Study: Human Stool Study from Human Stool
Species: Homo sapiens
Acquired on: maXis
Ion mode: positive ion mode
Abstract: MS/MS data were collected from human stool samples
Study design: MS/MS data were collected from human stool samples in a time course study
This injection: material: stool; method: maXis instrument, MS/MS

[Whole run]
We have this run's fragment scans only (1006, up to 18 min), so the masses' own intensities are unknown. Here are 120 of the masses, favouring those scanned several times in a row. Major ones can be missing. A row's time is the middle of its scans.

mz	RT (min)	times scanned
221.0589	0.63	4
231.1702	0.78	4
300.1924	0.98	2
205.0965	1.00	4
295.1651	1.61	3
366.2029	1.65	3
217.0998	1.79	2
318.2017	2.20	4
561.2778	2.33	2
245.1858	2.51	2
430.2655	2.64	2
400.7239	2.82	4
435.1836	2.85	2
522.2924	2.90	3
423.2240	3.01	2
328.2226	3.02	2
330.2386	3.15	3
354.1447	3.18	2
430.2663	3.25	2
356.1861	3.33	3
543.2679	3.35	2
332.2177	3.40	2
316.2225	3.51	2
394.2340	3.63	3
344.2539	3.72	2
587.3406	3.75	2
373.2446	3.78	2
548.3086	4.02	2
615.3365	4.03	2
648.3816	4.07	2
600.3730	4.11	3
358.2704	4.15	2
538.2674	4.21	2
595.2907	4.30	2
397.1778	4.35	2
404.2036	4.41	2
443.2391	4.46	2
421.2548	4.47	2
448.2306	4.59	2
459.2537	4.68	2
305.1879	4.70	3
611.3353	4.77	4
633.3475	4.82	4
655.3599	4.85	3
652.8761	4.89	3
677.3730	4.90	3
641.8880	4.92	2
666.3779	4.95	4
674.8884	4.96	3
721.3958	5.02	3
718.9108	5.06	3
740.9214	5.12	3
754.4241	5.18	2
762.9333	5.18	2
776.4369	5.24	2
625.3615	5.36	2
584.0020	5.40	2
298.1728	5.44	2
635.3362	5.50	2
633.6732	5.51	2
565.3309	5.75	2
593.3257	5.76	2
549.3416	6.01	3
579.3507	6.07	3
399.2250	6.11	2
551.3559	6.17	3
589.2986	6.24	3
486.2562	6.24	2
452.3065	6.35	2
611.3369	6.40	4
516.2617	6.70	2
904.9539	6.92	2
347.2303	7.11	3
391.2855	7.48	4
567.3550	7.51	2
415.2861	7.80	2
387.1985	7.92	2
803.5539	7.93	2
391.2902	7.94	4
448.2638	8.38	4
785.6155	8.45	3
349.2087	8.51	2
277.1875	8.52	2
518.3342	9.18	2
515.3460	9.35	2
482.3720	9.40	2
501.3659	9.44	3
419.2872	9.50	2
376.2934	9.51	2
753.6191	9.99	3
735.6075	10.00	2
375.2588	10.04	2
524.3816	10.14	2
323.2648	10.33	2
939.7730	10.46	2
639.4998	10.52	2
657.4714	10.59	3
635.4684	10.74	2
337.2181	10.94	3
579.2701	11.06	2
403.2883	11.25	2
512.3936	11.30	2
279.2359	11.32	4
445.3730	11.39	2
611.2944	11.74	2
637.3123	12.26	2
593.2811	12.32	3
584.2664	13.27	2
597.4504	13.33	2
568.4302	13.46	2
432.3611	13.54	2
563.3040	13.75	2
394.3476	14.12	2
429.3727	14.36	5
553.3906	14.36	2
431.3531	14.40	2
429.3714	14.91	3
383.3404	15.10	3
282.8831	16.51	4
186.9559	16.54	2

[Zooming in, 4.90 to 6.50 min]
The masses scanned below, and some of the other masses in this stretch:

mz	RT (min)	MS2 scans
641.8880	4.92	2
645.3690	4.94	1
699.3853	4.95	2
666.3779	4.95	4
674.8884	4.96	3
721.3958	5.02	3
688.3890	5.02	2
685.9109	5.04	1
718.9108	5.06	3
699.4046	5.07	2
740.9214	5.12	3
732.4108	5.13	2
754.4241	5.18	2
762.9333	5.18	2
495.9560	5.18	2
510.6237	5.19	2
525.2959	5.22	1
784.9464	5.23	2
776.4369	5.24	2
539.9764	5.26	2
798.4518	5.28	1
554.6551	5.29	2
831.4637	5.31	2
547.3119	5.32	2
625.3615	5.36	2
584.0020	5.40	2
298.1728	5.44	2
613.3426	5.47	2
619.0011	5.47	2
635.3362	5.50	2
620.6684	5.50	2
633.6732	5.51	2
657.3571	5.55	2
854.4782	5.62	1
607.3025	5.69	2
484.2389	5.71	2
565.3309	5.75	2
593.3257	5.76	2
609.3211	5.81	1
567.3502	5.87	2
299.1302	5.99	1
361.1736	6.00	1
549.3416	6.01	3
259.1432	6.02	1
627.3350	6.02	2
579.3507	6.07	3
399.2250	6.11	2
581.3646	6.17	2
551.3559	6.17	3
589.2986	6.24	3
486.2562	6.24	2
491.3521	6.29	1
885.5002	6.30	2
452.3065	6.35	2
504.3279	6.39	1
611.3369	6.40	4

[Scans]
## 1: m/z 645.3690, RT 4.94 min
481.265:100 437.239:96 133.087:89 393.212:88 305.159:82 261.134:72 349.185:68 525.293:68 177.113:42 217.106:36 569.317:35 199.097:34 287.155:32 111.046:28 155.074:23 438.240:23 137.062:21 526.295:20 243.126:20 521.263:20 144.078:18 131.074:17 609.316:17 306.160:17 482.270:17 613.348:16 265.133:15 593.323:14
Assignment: Precursor loses CH4O to 613.348. Fragments with one fitting formula: 111.046 C6H7O2+.

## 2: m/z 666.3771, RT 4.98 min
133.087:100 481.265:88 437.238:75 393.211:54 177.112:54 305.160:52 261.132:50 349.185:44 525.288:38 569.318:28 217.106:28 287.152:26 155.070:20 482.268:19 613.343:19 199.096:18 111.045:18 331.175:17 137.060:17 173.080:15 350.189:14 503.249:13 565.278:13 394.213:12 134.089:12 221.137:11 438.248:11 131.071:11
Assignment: Formula candidates: C42H52NO6+, score 0.08.

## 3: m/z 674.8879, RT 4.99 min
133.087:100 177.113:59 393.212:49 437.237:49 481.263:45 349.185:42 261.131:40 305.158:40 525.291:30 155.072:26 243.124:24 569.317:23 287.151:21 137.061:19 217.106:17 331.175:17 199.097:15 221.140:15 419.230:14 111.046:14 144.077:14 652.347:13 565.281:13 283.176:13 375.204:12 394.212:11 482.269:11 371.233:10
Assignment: Fragments with one fitting formula: 111.046 C6H7O2+.

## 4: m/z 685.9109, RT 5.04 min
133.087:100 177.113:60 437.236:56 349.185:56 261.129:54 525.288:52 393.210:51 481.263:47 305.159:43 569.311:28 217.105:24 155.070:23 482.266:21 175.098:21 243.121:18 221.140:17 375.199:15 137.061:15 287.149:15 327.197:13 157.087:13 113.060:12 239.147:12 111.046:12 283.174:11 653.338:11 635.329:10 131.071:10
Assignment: Fragments with one fitting formula: 111.046 C6H7O2+.

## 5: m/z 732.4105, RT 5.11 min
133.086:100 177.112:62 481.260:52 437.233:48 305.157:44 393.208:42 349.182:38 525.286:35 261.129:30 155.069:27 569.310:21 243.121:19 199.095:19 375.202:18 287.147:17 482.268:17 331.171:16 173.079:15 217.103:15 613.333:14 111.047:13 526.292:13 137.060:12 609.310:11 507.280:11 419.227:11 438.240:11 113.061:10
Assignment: Formula candidates: C43H58NO9+, score 0.15.

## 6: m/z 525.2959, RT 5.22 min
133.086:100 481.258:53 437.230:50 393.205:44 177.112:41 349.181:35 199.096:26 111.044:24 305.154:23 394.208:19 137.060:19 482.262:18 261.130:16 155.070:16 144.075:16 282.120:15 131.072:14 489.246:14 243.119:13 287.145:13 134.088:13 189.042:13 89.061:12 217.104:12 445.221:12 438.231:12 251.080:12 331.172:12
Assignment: Fragments with one fitting formula: 144.075 C5H10N3O2+, 89.061 C4H9O2+. Formula candidates: C30H41N2O6+, score 0.08.

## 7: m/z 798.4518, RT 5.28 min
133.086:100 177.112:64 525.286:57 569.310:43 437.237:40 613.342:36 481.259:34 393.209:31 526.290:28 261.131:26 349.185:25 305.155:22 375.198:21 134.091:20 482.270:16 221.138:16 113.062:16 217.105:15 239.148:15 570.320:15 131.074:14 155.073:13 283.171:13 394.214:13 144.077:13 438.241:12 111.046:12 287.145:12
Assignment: Fragments with one fitting formula: 113.062 C6H9O2+, 111.046 C6H7O2+.

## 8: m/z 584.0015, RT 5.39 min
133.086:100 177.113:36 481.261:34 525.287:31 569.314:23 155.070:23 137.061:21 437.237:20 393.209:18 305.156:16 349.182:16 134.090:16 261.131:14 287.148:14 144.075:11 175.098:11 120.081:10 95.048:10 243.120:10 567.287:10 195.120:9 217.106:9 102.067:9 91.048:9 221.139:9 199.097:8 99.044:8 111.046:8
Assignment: Fragments with one fitting formula: 144.075 C5H10N3O2+, 111.046 C6H7O2+.

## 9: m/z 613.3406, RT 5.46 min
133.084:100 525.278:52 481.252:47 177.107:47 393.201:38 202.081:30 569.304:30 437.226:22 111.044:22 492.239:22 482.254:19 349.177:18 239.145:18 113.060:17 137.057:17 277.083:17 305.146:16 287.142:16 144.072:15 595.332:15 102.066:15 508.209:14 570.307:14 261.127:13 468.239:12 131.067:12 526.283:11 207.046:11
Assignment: Precursor loses H2O to 595.332. Formula candidates: C33H49N4O5S+, score 0.10.

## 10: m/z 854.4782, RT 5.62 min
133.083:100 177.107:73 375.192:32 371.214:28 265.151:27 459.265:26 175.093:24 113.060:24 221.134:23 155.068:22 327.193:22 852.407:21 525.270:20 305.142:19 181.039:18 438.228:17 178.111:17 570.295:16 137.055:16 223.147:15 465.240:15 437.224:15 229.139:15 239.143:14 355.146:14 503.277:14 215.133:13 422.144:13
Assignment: Tentative composition C44H72NO15+. A better scan would help confirm this. (p = 0.74).
Fragment ions:
113.060: C6H9O2+
221.134: C17H17+
223.147: C17H19+
239.143: C17H19O+
327.193: C21H27O3+
355.146: C28H19+
375.192: C25H27O3+
422.144: C20H24NO9+
437.224: C34H29+
438.228: C26H32NO5+
459.265: C34H35O+
465.240: C32H33O3+
525.270: C27H41O10+
570.295: C28H44NO11+

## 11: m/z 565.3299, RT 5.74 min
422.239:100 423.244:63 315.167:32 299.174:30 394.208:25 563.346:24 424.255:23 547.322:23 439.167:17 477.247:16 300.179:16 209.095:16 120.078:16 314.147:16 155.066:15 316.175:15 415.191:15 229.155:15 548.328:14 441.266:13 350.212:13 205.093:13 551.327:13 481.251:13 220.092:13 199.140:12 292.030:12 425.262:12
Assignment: Precursor loses H2O to 547.322. Formula candidates: C26H49N2O11+, score 0.09.

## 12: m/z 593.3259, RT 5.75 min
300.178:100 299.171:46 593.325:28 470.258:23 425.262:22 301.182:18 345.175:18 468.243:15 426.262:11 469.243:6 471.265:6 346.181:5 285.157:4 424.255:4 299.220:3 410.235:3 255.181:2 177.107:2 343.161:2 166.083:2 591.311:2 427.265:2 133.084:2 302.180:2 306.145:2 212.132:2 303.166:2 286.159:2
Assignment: Likely formula C33H44N4O6 ([M+H]+, ion C33H45N4O6+). (p = 0.93). Class: Tetrapyrroles and derivatives.
Ranked candidates for C33H44N4O6 [M+H]+:
Urobilinogen, CCC1=C(C)C(Cc2[nH]c(Cc3[nH]c(CC4NC(=O)C(C)=C4CC)c(C)c3CCC(=O)O)c(CCC(=O)O)c2C)NC1=O 49%
CCC=C(C)C(Cc1[nH]c(C=C2N=C(CC3NC(=O)C(C)=C3CC)C(C)=C2CCC(=O)O)c(CCC(=O)O)c1C)NC=O 4%
not listed 47%
Fragment ions:
299.171: C13H23N4O4+
468.243: C27H34NO6+ loss of C6H11N3
470.258: C27H36NO6+ loss of C6H9N3

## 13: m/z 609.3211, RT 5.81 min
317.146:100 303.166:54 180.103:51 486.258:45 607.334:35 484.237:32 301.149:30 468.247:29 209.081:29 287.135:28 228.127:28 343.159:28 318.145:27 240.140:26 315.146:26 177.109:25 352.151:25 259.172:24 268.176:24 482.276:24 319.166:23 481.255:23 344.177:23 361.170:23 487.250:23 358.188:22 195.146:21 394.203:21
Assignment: Tentative composition C33H45N4O7+. A better scan would help confirm this. (p = 0.62).
Ranked candidates for C33H44N4O7 [M+H]+:
CCC1=C(C)C(Cc2[nH]c(Cc3[nH]c(CC4NC(=O)C(C)=C4CCO)c(C)c3CCC(=O)O)c(CCC(=O)O)c2C)NC1=O 10%
not listed 90%
Fragment ions:
180.103: C10H14NO2+
195.146: C6H19N4O3+
240.140: C16H18NO+
259.172: C17H23O2+
268.176: C11H26NO6+
287.135: C11H19N4O5+
301.149: C12H21N4O5+
303.166: C12H23N4O5+
317.146: C12H21N4O6+
318.145: C16H20N3O4+
344.177: C22H22N3O+
394.203: C24H28NO4+
468.247: C26H34N3O5+ loss of C7H11NO2
482.276: C31H36N3O2+
484.237: C27H34NO7+ loss of C6H11N3

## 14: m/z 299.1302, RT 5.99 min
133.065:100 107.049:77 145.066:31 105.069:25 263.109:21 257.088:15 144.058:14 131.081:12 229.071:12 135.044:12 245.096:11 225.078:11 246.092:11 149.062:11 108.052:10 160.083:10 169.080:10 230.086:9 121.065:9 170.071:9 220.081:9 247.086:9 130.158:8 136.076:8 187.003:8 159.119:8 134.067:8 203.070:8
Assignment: Tentative composition C18H19O4+. (p = 0.84).
Ranked candidates for C18H18O4 [M+H]+:
Enterolactone, O=C1OCC(Cc2cccc(O)c2)C1Cc1cccc(O)c1 26%
3,4-bis[(4-hydroxyphenyl)methyl]oxolan-2-one, O=C1OCC(Cc2ccc(O)cc2)C1Cc1ccc(O)cc1 3%
not listed 71%
Fragment ions:
105.069: C8H9+ loss of C10H10O4
107.049: C7H7O+ loss of C11H12O3
121.065: C8H9O+ loss of C10H10O3
133.065: C9H9O+ loss of C9H10O3
135.044: C8H7O2+ loss of C10H12O2
145.066: C10H9O+ loss of C8H10O3
203.070: C12H11O3+ loss of C6H8O
245.096: C18H13O+ loss of 3 H2O
263.109: C18H15O2+ loss of 2 H2O

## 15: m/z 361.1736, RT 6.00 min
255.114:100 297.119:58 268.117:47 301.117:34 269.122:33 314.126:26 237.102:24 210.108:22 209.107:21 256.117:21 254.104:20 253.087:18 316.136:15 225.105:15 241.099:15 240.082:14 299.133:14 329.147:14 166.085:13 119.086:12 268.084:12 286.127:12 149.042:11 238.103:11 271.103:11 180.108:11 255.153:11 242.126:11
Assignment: Precursor loses CH4O to 329.147.

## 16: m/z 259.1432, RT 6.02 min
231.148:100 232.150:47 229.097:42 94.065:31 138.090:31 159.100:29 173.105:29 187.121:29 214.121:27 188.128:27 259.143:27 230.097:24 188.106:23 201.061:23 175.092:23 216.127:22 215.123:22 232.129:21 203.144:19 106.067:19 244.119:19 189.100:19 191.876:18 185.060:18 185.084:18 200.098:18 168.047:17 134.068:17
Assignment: Tentative composition C15H19N2O2+. (p = 0.55).
Fragment ions:
94.065: C6H8N+ loss of C9H11NO2
106.067: C7H8N+ loss of C8H11NO2
138.090: C8H12NO+ loss of C7H7NO
173.105: C11H13N2+ loss of C4H6O2
185.060: C12H9O2+ loss of C3H10N2
187.121: C12H15N2+ loss of C3H4O2
188.106: C12H14NO+ loss of C3H5NO
189.100: C11H13N2O+ loss of C4H6O
203.144: C14H19O+ loss of CN2O
214.121: C14H16NO+ loss of CH3NO
229.097: C13H13N2O2+ loss of C2H6
231.148: C14H19N2O+ loss of CO
259.143: precursor

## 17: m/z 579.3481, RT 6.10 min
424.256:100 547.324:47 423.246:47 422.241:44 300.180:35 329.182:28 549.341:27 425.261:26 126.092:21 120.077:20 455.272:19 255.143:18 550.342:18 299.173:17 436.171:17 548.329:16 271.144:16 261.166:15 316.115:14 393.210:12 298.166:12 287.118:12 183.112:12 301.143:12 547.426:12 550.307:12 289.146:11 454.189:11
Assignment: Precursor loses CH2O to 549.341, CH4O to 547.324.

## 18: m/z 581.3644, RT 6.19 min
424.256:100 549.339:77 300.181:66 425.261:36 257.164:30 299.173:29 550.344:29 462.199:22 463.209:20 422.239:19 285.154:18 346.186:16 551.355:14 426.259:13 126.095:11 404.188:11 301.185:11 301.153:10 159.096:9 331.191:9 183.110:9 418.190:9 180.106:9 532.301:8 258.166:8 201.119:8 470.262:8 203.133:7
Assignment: Precursor loses CH2O to 551.355, CH4O to 549.339.

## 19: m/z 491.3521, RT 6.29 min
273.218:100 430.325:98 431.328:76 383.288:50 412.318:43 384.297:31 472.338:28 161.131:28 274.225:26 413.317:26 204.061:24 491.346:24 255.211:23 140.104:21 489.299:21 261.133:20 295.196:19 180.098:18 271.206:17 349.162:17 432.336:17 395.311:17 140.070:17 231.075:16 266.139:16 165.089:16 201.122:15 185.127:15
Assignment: Precursor loses C2H4O2 to 431.328. Formula candidates: C25H51N2O5S+, score 0.09.

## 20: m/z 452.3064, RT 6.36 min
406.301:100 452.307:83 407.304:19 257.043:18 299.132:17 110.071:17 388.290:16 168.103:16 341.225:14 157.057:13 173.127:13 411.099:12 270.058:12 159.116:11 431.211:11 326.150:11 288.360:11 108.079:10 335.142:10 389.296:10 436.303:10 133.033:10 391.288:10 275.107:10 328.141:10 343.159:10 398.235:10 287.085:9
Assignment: Tentative composition C24H42N3O5+. A better scan would help confirm this.

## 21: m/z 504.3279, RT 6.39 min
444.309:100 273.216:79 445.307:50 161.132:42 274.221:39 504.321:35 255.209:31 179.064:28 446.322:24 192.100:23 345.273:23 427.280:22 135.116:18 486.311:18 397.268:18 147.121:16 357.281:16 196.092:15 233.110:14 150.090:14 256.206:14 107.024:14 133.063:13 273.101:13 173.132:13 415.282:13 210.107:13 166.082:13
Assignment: Tentative composition C29H46NO6+. A better scan would help confirm this.

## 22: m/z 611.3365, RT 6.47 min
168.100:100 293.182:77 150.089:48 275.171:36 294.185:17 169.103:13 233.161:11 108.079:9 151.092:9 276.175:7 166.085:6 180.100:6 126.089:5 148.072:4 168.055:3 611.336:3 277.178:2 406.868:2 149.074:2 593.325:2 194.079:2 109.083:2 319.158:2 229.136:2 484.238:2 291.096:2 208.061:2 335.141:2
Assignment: Tentative composition C33H47N4O7+. (p = 0.85). Class: Tetrapyrroles and derivatives.
Fragment ions:
108.079: C7H10N+
148.072: C4H10N3O3+
233.161: C9H21N4O3+
275.171: C11H23N4O4+
293.182: C11H25N4O5+

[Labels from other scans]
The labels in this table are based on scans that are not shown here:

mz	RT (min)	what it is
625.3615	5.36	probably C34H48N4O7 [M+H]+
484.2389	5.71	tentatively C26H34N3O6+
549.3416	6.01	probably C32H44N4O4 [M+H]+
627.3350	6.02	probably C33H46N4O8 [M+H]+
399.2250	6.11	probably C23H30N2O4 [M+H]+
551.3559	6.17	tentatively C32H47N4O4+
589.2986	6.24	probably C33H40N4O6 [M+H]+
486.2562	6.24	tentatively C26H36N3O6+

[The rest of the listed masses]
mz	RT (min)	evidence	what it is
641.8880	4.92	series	likely an ethoxylated polymer, one of a series 44.026 Da apart in neutral mass
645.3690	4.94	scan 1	not assigned
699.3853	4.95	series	likely an ethoxylated polymer, one of a series 44.026 Da apart in neutral mass
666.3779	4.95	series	likely an ethoxylated polymer, one of a series 44.026 Da apart in neutral mass
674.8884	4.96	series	likely an ethoxylated polymer, one of a series 44.026 Da apart in neutral mass
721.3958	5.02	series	likely an ethoxylated polymer, one of a series 44.026 Da apart in neutral mass
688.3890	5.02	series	likely an ethoxylated polymer, one of a series 44.026 Da apart in neutral mass
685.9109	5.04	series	likely an ethoxylated polymer, one of a series 44.026 Da apart in neutral mass
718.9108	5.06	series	likely an ethoxylated polymer, one of a series 44.026 Da apart in neutral mass
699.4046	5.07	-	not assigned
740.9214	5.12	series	likely an ethoxylated polymer, one of a series 44.026 Da apart in neutral mass
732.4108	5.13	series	likely an ethoxylated polymer, one of a series 44.026 Da apart in neutral mass
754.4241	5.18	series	likely an ethoxylated polymer, one of a series 44.026 Da apart in neutral mass
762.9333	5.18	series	likely an ethoxylated polymer, one of a series 44.026 Da apart in neutral mass
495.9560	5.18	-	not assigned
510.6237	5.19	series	likely an ethoxylated polymer, one of a series 44.026 Da apart in neutral mass
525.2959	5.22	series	likely an ethoxylated polymer, one of a series 44.026 Da apart in neutral mass
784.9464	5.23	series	likely an ethoxylated polymer, one of a series 44.026 Da apart in neutral mass
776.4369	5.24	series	likely an ethoxylated polymer, one of a series 44.026 Da apart in neutral mass
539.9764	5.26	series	likely an ethoxylated polymer, one of a series 44.026 Da apart in neutral mass
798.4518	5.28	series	likely an ethoxylated polymer, one of a series 44.026 Da apart in neutral mass
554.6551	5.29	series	likely an ethoxylated polymer, one of a series 44.026 Da apart in neutral mass
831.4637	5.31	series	likely an ethoxylated polymer, one of a series 44.026 Da apart in neutral mass
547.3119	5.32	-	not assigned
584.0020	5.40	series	likely an ethoxylated polymer, one of a series 44.026 Da apart in neutral mass
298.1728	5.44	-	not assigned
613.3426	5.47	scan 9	not assigned
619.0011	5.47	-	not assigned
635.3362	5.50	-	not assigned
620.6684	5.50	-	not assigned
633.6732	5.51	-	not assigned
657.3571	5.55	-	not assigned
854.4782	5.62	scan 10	tentatively C44H72NO15+
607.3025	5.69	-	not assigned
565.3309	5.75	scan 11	not assigned
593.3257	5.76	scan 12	probably C33H44N4O6 [M+H]+
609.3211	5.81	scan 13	tentatively C33H45N4O7+
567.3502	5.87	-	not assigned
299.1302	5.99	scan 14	tentatively C18H19O4+
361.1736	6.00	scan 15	not assigned
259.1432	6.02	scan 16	tentatively C15H19N2O2+
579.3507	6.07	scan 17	not assigned
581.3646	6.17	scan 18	not assigned
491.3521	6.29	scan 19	not assigned
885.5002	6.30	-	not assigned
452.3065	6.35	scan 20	tentatively C24H42N3O5+
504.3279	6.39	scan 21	tentatively C29H46NO6+
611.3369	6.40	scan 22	tentatively C33H47N4O7+